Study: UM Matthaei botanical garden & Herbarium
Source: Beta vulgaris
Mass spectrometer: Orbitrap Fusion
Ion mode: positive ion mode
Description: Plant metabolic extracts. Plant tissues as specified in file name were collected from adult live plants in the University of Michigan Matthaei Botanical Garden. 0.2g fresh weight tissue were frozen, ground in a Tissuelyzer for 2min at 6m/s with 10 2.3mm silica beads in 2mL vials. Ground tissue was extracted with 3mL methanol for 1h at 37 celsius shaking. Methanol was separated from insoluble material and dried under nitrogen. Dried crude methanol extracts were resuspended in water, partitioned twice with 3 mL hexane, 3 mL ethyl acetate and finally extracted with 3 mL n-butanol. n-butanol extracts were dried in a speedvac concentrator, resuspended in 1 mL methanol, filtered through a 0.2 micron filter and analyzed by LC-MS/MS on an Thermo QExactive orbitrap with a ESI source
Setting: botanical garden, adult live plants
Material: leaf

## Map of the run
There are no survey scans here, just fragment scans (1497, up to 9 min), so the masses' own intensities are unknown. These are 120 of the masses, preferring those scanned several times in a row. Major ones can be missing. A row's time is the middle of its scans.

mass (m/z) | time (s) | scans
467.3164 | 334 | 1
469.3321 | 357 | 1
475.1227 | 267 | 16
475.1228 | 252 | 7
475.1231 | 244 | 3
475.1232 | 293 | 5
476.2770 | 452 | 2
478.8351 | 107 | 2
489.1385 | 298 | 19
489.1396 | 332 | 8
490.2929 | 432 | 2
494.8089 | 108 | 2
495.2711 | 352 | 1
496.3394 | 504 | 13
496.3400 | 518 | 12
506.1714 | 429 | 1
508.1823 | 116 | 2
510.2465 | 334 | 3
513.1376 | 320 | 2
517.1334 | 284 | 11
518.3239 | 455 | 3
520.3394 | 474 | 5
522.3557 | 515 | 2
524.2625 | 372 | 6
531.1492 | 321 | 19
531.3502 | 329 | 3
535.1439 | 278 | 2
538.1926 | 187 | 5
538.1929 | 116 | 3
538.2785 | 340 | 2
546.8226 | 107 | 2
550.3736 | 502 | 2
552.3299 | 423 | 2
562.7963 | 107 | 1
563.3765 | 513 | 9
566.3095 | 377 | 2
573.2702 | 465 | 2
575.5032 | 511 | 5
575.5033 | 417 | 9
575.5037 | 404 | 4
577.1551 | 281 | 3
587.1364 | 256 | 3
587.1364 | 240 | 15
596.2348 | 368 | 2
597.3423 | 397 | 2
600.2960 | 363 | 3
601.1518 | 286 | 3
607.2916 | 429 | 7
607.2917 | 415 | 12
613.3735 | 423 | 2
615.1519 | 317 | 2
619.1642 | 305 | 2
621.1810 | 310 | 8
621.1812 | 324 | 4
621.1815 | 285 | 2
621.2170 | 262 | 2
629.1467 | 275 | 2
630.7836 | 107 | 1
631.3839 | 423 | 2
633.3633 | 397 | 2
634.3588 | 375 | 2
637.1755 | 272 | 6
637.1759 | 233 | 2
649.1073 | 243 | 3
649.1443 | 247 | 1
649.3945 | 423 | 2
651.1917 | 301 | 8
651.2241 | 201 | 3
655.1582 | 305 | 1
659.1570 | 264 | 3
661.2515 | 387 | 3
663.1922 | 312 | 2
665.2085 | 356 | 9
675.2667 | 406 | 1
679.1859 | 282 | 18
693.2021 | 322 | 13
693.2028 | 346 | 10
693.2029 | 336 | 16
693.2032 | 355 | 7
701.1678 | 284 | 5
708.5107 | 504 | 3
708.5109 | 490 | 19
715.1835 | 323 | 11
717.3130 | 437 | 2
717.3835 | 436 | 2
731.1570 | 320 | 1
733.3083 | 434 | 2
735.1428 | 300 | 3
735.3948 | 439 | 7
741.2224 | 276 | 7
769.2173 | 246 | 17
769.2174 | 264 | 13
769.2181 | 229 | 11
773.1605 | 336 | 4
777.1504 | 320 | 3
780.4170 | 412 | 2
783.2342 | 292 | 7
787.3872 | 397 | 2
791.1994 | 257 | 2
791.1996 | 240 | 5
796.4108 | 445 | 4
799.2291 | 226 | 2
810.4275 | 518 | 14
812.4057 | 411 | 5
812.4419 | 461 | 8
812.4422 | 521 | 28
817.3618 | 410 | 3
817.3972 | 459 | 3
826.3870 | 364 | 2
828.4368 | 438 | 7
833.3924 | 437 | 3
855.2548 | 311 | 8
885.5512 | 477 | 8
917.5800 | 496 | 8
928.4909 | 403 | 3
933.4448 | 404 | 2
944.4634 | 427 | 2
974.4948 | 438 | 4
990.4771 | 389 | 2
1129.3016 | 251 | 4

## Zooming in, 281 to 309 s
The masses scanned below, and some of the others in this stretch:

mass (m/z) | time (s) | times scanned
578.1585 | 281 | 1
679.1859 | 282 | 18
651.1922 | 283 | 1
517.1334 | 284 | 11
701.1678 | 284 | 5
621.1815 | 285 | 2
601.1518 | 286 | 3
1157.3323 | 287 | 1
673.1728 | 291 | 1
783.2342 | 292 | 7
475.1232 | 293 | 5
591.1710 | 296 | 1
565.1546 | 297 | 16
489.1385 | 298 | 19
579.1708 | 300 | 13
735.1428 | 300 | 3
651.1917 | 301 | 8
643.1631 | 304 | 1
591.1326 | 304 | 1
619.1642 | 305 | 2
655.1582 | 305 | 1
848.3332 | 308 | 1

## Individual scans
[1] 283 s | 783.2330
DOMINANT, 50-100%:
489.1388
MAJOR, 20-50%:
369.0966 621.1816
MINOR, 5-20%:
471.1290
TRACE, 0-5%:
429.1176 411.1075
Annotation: Ion C35H43O20+, likely [M+H]+ of C35H42O20; structure open. Likely class: Flavonoids.
Peak assignments:
369.0966 C20H17O7+
411.1075 C22H19O8+
429.1176 C22H21O9+
471.1290 C24H23O10+
489.1388 C24H25O11+
621.1816 C29H33O15+

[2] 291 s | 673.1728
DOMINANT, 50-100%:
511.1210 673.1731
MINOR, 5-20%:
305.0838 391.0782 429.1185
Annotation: Ion C30H34NaO16+, likely [M+Na]+ of C30H34O16; structure open.
Peak assignments:
305.0838 C10H18NaO9+
391.0782 C20H16NaO7+
429.1185 C22H21O9+
511.1210 C24H24NaO11+
673.1731 C30H34NaO16+ precursor

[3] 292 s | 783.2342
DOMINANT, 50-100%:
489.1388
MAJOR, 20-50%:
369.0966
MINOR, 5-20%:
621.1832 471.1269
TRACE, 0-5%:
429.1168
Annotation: Ion C35H43O20+, likely [M+H]+ of C35H42O20; structure open.
Peak assignments:
369.0966 C20H17O7+
429.1168 C22H21O9+
471.1269 C24H23O10+
489.1388 C24H25O11+
621.1832 C29H33O15+

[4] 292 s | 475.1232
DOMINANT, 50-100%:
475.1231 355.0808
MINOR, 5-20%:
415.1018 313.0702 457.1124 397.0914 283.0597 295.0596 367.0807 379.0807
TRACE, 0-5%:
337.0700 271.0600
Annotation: Composition C23H23O11+; not identified further. May be an in-source fragment.
Peak assignments:
271.0600 C15H11O5+
283.0597 C16H11O5+
295.0596 C17H11O5+
313.0702 C17H13O6+
337.0700 C19H13O6+
355.0808 C19H15O7+
367.0807 C20H15O7+
379.0807 C21H15O7+
397.0914 C21H17O8+
415.1018 C21H19O9+
457.1124 C23H21O10+
475.1231 C23H23O11+ precursor

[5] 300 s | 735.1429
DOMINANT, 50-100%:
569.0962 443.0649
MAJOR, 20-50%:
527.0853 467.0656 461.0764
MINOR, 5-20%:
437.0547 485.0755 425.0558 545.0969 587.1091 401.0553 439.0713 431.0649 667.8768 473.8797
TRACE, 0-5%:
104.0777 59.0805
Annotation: Candidate ion formulas, none certain: C29H35O20S+, score 0.79; C32H31O20+, score 0.21. The first would be C29H34O20S as [M+H]+. Assuming C29H35O20S+: assigned product ions: 527.0853 C22H23O13S+, 431.0649 C17H19O11S+. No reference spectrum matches.

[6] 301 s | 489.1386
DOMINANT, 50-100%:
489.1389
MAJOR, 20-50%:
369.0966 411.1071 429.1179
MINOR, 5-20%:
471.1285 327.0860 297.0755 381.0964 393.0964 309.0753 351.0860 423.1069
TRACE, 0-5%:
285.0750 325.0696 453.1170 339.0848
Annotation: Composition C24H25O11+; not identified further. May be an in-source fragment.
Peak assignments:
285.0750 C16H13O5+
297.0755 C17H13O5+
309.0753 C18H13O5+
325.0696 C18H13O6+
327.0860 C18H15O6+
351.0860 C20H15O6+
369.0966 C20H17O7+
381.0964 C21H17O7+
393.0964 C22H17O7+
411.1071 C22H19O8+
423.1069 C23H19O8+
429.1179 C22H21O9+
453.1170 C24H21O9+
471.1285 C24H23O10+
489.1389 C24H25O11+ precursor

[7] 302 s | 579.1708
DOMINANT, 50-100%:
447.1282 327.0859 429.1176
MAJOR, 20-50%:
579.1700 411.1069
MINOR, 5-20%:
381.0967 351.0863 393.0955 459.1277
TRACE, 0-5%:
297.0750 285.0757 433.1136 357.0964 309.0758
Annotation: Ion C27H31O14+, likely [M+H]+ of C27H30O14; structure open.
Peak assignments:
285.0757 C16H13O5+
297.0750 C17H13O5+
309.0758 C18H13O5+
327.0859 C18H15O6+
351.0863 C20H15O6+
357.0964 C19H17O7+
381.0967 C21H17O7+
411.1069 C22H19O8+
429.1176 C22H21O9+
433.1136 C21H21O10+
447.1282 C22H23O10+
459.1277 C23H23O10+
579.1700 C27H31O14+ precursor

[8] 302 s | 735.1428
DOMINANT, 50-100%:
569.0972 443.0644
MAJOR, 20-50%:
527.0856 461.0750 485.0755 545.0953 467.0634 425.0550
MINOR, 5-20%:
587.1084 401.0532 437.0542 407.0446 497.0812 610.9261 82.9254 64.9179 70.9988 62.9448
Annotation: Formula only (level 4): C29H34O20S, [M+H]+.
Peak assignments:
401.0532 C16H17O10S+
437.0542 C19H17O10S+
443.0644 C18H19O11S+
461.0750 C18H21O12S+
467.0634 C20H19O11S+
497.0812 C14H25O17S+
545.0953 C22H25O14S+

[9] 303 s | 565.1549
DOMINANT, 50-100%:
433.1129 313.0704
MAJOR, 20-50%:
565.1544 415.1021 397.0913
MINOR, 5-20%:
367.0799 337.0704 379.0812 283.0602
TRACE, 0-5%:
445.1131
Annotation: Ion C26H29O14+, likely [M+H]+ of C26H28O14; structure open.
Chance of each structure for C26H28O14 [M+H]+:
0.34 O=c1cc(-c2ccc(O)cc2)oc2c(C3OC(CO)C(O)C(O)C3OC3OCC(O)C(O)C3O)c(O)cc(O)c12
0.13 Isovitexin 2''-O-arabinoside, O=c1cc(-c2ccc(O)cc2)oc2cc(O)c(C3OC(CO)C(O)C(O)C3OC3OCC(O)C(O)C3O)c(O)c12
0.53 not listed
Peak assignments:
283.0602 C16H11O5+
313.0704 C17H13O6+
337.0704 C19H13O6+
367.0799 C20H15O7+
397.0913 C21H17O8+
415.1021 C21H19O9+
433.1129 C21H21O10+
445.1131 C22H21O10+
565.1544 C26H29O14+ precursor

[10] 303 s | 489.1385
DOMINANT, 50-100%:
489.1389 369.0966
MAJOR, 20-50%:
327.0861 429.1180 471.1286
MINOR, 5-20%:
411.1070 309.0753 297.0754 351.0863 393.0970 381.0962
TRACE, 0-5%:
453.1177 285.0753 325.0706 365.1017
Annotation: Composition C24H25O11+; not identified further. May be an in-source fragment.
Peak assignments:
285.0753 C16H13O5+
297.0754 C17H13O5+
309.0753 C18H13O5+
325.0706 C18H13O6+
327.0861 C18H15O6+
351.0863 C20H15O6+
365.1017 C21H17O6+
369.0966 C20H17O7+
381.0962 C21H17O7+
393.0970 C22H17O7+
411.1070 C22H19O8+
429.1180 C22H21O9+
453.1177 C24H21O9+
471.1286 C24H23O10+
489.1389 C24H25O11+ precursor

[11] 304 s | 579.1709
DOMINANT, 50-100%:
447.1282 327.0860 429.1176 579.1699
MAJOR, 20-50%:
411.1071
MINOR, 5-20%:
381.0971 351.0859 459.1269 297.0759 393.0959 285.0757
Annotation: Ion C27H31O14+, likely [M+H]+ of C27H30O14; structure open.
Peak assignments:
285.0757 C16H13O5+
297.0759 C17H13O5+
327.0860 C18H15O6+
351.0859 C20H15O6+
381.0971 C21H17O7+
411.1071 C22H19O8+
429.1176 C22H21O9+
447.1282 C22H23O10+
459.1269 C23H23O10+
579.1699 C27H31O14+ precursor

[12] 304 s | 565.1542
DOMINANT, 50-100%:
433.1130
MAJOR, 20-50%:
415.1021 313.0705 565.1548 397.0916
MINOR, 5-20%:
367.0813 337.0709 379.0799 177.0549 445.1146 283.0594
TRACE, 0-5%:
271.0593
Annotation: Ion C26H29O14+, likely [M+H]+ of C26H28O14; structure open.
Chance of each structure for C26H28O14 [M+H]+:
0.34 O=c1cc(-c2ccc(O)cc2)oc2c(C3OC(CO)C(O)C(O)C3OC3OCC(O)C(O)C3O)c(O)cc(O)c12
0.13 Isovitexin 2''-O-arabinoside, O=c1cc(-c2ccc(O)cc2)oc2cc(O)c(C3OC(CO)C(O)C(O)C3OC3OCC(O)C(O)C3O)c(O)c12
0.53 not listed
Peak assignments:
177.0549 C10H9O3+
271.0593 C15H11O5+
283.0594 C16H11O5+
313.0705 C17H13O6+
337.0709 C19H13O6+
367.0813 C20H15O7+
397.0916 C21H17O8+
415.1021 C21H19O9+
433.1130 C21H21O10+
445.1146 C22H21O10+
565.1548 C26H29O14+ precursor

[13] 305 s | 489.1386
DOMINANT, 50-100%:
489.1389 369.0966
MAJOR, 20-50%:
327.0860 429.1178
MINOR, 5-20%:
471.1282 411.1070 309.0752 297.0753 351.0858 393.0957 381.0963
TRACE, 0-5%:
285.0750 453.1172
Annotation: Composition C24H25O11+; not identified further. Likely class: Flavonoids. May be an in-source fragment.
Peak assignments:
285.0750 C16H13O5+
297.0753 C17H13O5+
309.0752 C18H13O5+
327.0860 C18H15O6+
351.0858 C20H15O6+
369.0966 C20H17O7+
381.0963 C21H17O7+
393.0957 C22H17O7+
411.1070 C22H19O8+
429.1178 C22H21O9+
453.1172 C24H21O9+
471.1282 C24H23O10+
489.1389 C24H25O11+ precursor

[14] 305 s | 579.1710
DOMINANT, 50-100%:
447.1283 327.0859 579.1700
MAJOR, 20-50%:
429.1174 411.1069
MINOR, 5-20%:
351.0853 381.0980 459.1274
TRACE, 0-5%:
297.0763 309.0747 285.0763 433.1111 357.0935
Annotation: Ion C27H31O14+, likely [M+H]+ of C27H30O14; structure open.
Peak assignments:
285.0763 C16H13O5+
297.0763 C17H13O5+
309.0747 C18H13O5+
327.0859 C18H15O6+
351.0853 C20H15O6+
381.0980 C21H17O7+
411.1069 C22H19O8+
429.1174 C22H21O9+
433.1111 C21H21O10+
447.1283 C22H23O10+
459.1274 C23H23O10+
579.1700 C27H31O14+ precursor

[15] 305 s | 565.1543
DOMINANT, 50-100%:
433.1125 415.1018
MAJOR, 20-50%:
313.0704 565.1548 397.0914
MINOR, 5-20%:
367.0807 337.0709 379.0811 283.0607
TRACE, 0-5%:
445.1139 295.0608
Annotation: Ion C26H29O14+, likely [M+H]+ of C26H28O14; structure open.
Chance of each structure for C26H28O14 [M+H]+:
0.34 O=c1cc(-c2ccc(O)cc2)oc2c(C3OC(CO)C(O)C(O)C3OC3OCC(O)C(O)C3O)c(O)cc(O)c12
0.13 Isovitexin 2''-O-arabinoside, O=c1cc(-c2ccc(O)cc2)oc2cc(O)c(C3OC(CO)C(O)C(O)C3OC3OCC(O)C(O)C3O)c(O)c12
0.53 not listed
Peak assignments:
283.0607 C16H11O5+
295.0608 C17H11O5+
313.0704 C17H13O6+
337.0709 C19H13O6+
367.0807 C20H15O7+
397.0914 C21H17O8+
415.1018 C21H19O9+
433.1125 C21H21O10+
445.1139 C22H21O10+
565.1548 C26H29O14+ precursor

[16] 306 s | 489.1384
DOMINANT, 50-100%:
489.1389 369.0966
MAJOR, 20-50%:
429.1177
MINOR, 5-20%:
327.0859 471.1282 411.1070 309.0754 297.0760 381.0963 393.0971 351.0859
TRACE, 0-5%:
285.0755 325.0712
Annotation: Composition C24H25O11+; not identified further. May be an in-source fragment.
Peak assignments:
285.0755 C16H13O5+
297.0760 C17H13O5+
309.0754 C18H13O5+
325.0712 C18H13O6+
327.0859 C18H15O6+
351.0859 C20H15O6+
369.0966 C20H17O7+
381.0963 C21H17O7+
393.0971 C22H17O7+
411.1070 C22H19O8+
429.1177 C22H21O9+
471.1282 C24H23O10+
489.1389 C24H25O11+ precursor

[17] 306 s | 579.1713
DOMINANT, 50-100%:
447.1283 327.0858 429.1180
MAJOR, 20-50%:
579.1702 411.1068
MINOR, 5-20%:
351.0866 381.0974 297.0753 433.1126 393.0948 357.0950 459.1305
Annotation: Ion C27H31O14+, likely [M+H]+ of C27H30O14; structure open.
Peak assignments:
297.0753 C17H13O5+
327.0858 C18H15O6+
351.0866 C20H15O6+
381.0974 C21H17O7+
411.1068 C22H19O8+
429.1180 C22H21O9+
433.1126 C21H21O10+
447.1283 C22H23O10+
459.1305 C23H23O10+
579.1702 C27H31O14+ precursor

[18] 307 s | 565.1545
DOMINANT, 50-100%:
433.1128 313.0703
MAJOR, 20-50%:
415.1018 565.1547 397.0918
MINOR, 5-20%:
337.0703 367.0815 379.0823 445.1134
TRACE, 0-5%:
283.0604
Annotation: Ion C26H29O14+, likely [M+H]+ of C26H28O14; structure open.
Chance of each structure for C26H28O14 [M+H]+:
0.34 O=c1cc(-c2ccc(O)cc2)oc2c(C3OC(CO)C(O)C(O)C3OC3OCC(O)C(O)C3O)c(O)cc(O)c12
0.13 Isovitexin 2''-O-arabinoside, O=c1cc(-c2ccc(O)cc2)oc2cc(O)c(C3OC(CO)C(O)C(O)C3OC3OCC(O)C(O)C3O)c(O)c12
0.53 not listed
Peak assignments:
283.0604 C16H11O5+
313.0703 C17H13O6+
337.0703 C19H13O6+
367.0815 C20H15O7+
397.0918 C21H17O8+
415.1018 C21H19O9+
433.1128 C21H21O10+
445.1134 C22H21O10+
565.1547 C26H29O14+ precursor

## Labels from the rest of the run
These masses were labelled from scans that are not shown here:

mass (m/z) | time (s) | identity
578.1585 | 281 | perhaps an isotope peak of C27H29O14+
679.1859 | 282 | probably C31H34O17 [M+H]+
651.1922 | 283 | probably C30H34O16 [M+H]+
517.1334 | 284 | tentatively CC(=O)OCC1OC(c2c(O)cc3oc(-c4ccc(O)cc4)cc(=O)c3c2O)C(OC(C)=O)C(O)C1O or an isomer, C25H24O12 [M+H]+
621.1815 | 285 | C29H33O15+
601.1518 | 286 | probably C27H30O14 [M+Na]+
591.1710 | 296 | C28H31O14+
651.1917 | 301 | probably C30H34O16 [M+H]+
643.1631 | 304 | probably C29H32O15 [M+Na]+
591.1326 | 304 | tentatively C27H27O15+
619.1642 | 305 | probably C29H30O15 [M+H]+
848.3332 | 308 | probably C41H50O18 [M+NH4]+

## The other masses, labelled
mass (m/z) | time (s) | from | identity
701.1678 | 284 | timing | probably [M+Na]+ of the molecule that gives 679.1859 (C31H34O17)
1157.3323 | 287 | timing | probably [2M+H]+ of the molecule that gives 601.1518 (C27H30O14)
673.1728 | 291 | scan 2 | probably C30H34O16 [M+Na]+
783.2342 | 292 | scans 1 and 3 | probably C35H42O20 [M+H]+
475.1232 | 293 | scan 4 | C23H23O11+
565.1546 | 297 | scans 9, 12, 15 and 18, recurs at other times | probably C26H28O14 [M+H]+ (perhaps background, or a peak's tail)
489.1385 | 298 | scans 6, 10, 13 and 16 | C24H25O11+
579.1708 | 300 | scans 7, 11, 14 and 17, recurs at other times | probably C27H30O14 [M+H]+ (perhaps background, or a peak's tail)
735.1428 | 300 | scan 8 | probably C29H34O20S [M+H]+
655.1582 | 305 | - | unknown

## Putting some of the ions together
- At 282 s, 2 masses probably come from one molecule, C31H34O17: 679.1859 [M+H]+ and 701.1678 [M+Na]+.
- At 286 s, 2 masses probably come from one molecule, C27H30O14: 601.1518 [M+Na]+ and 1157.3323 [2M+H]+.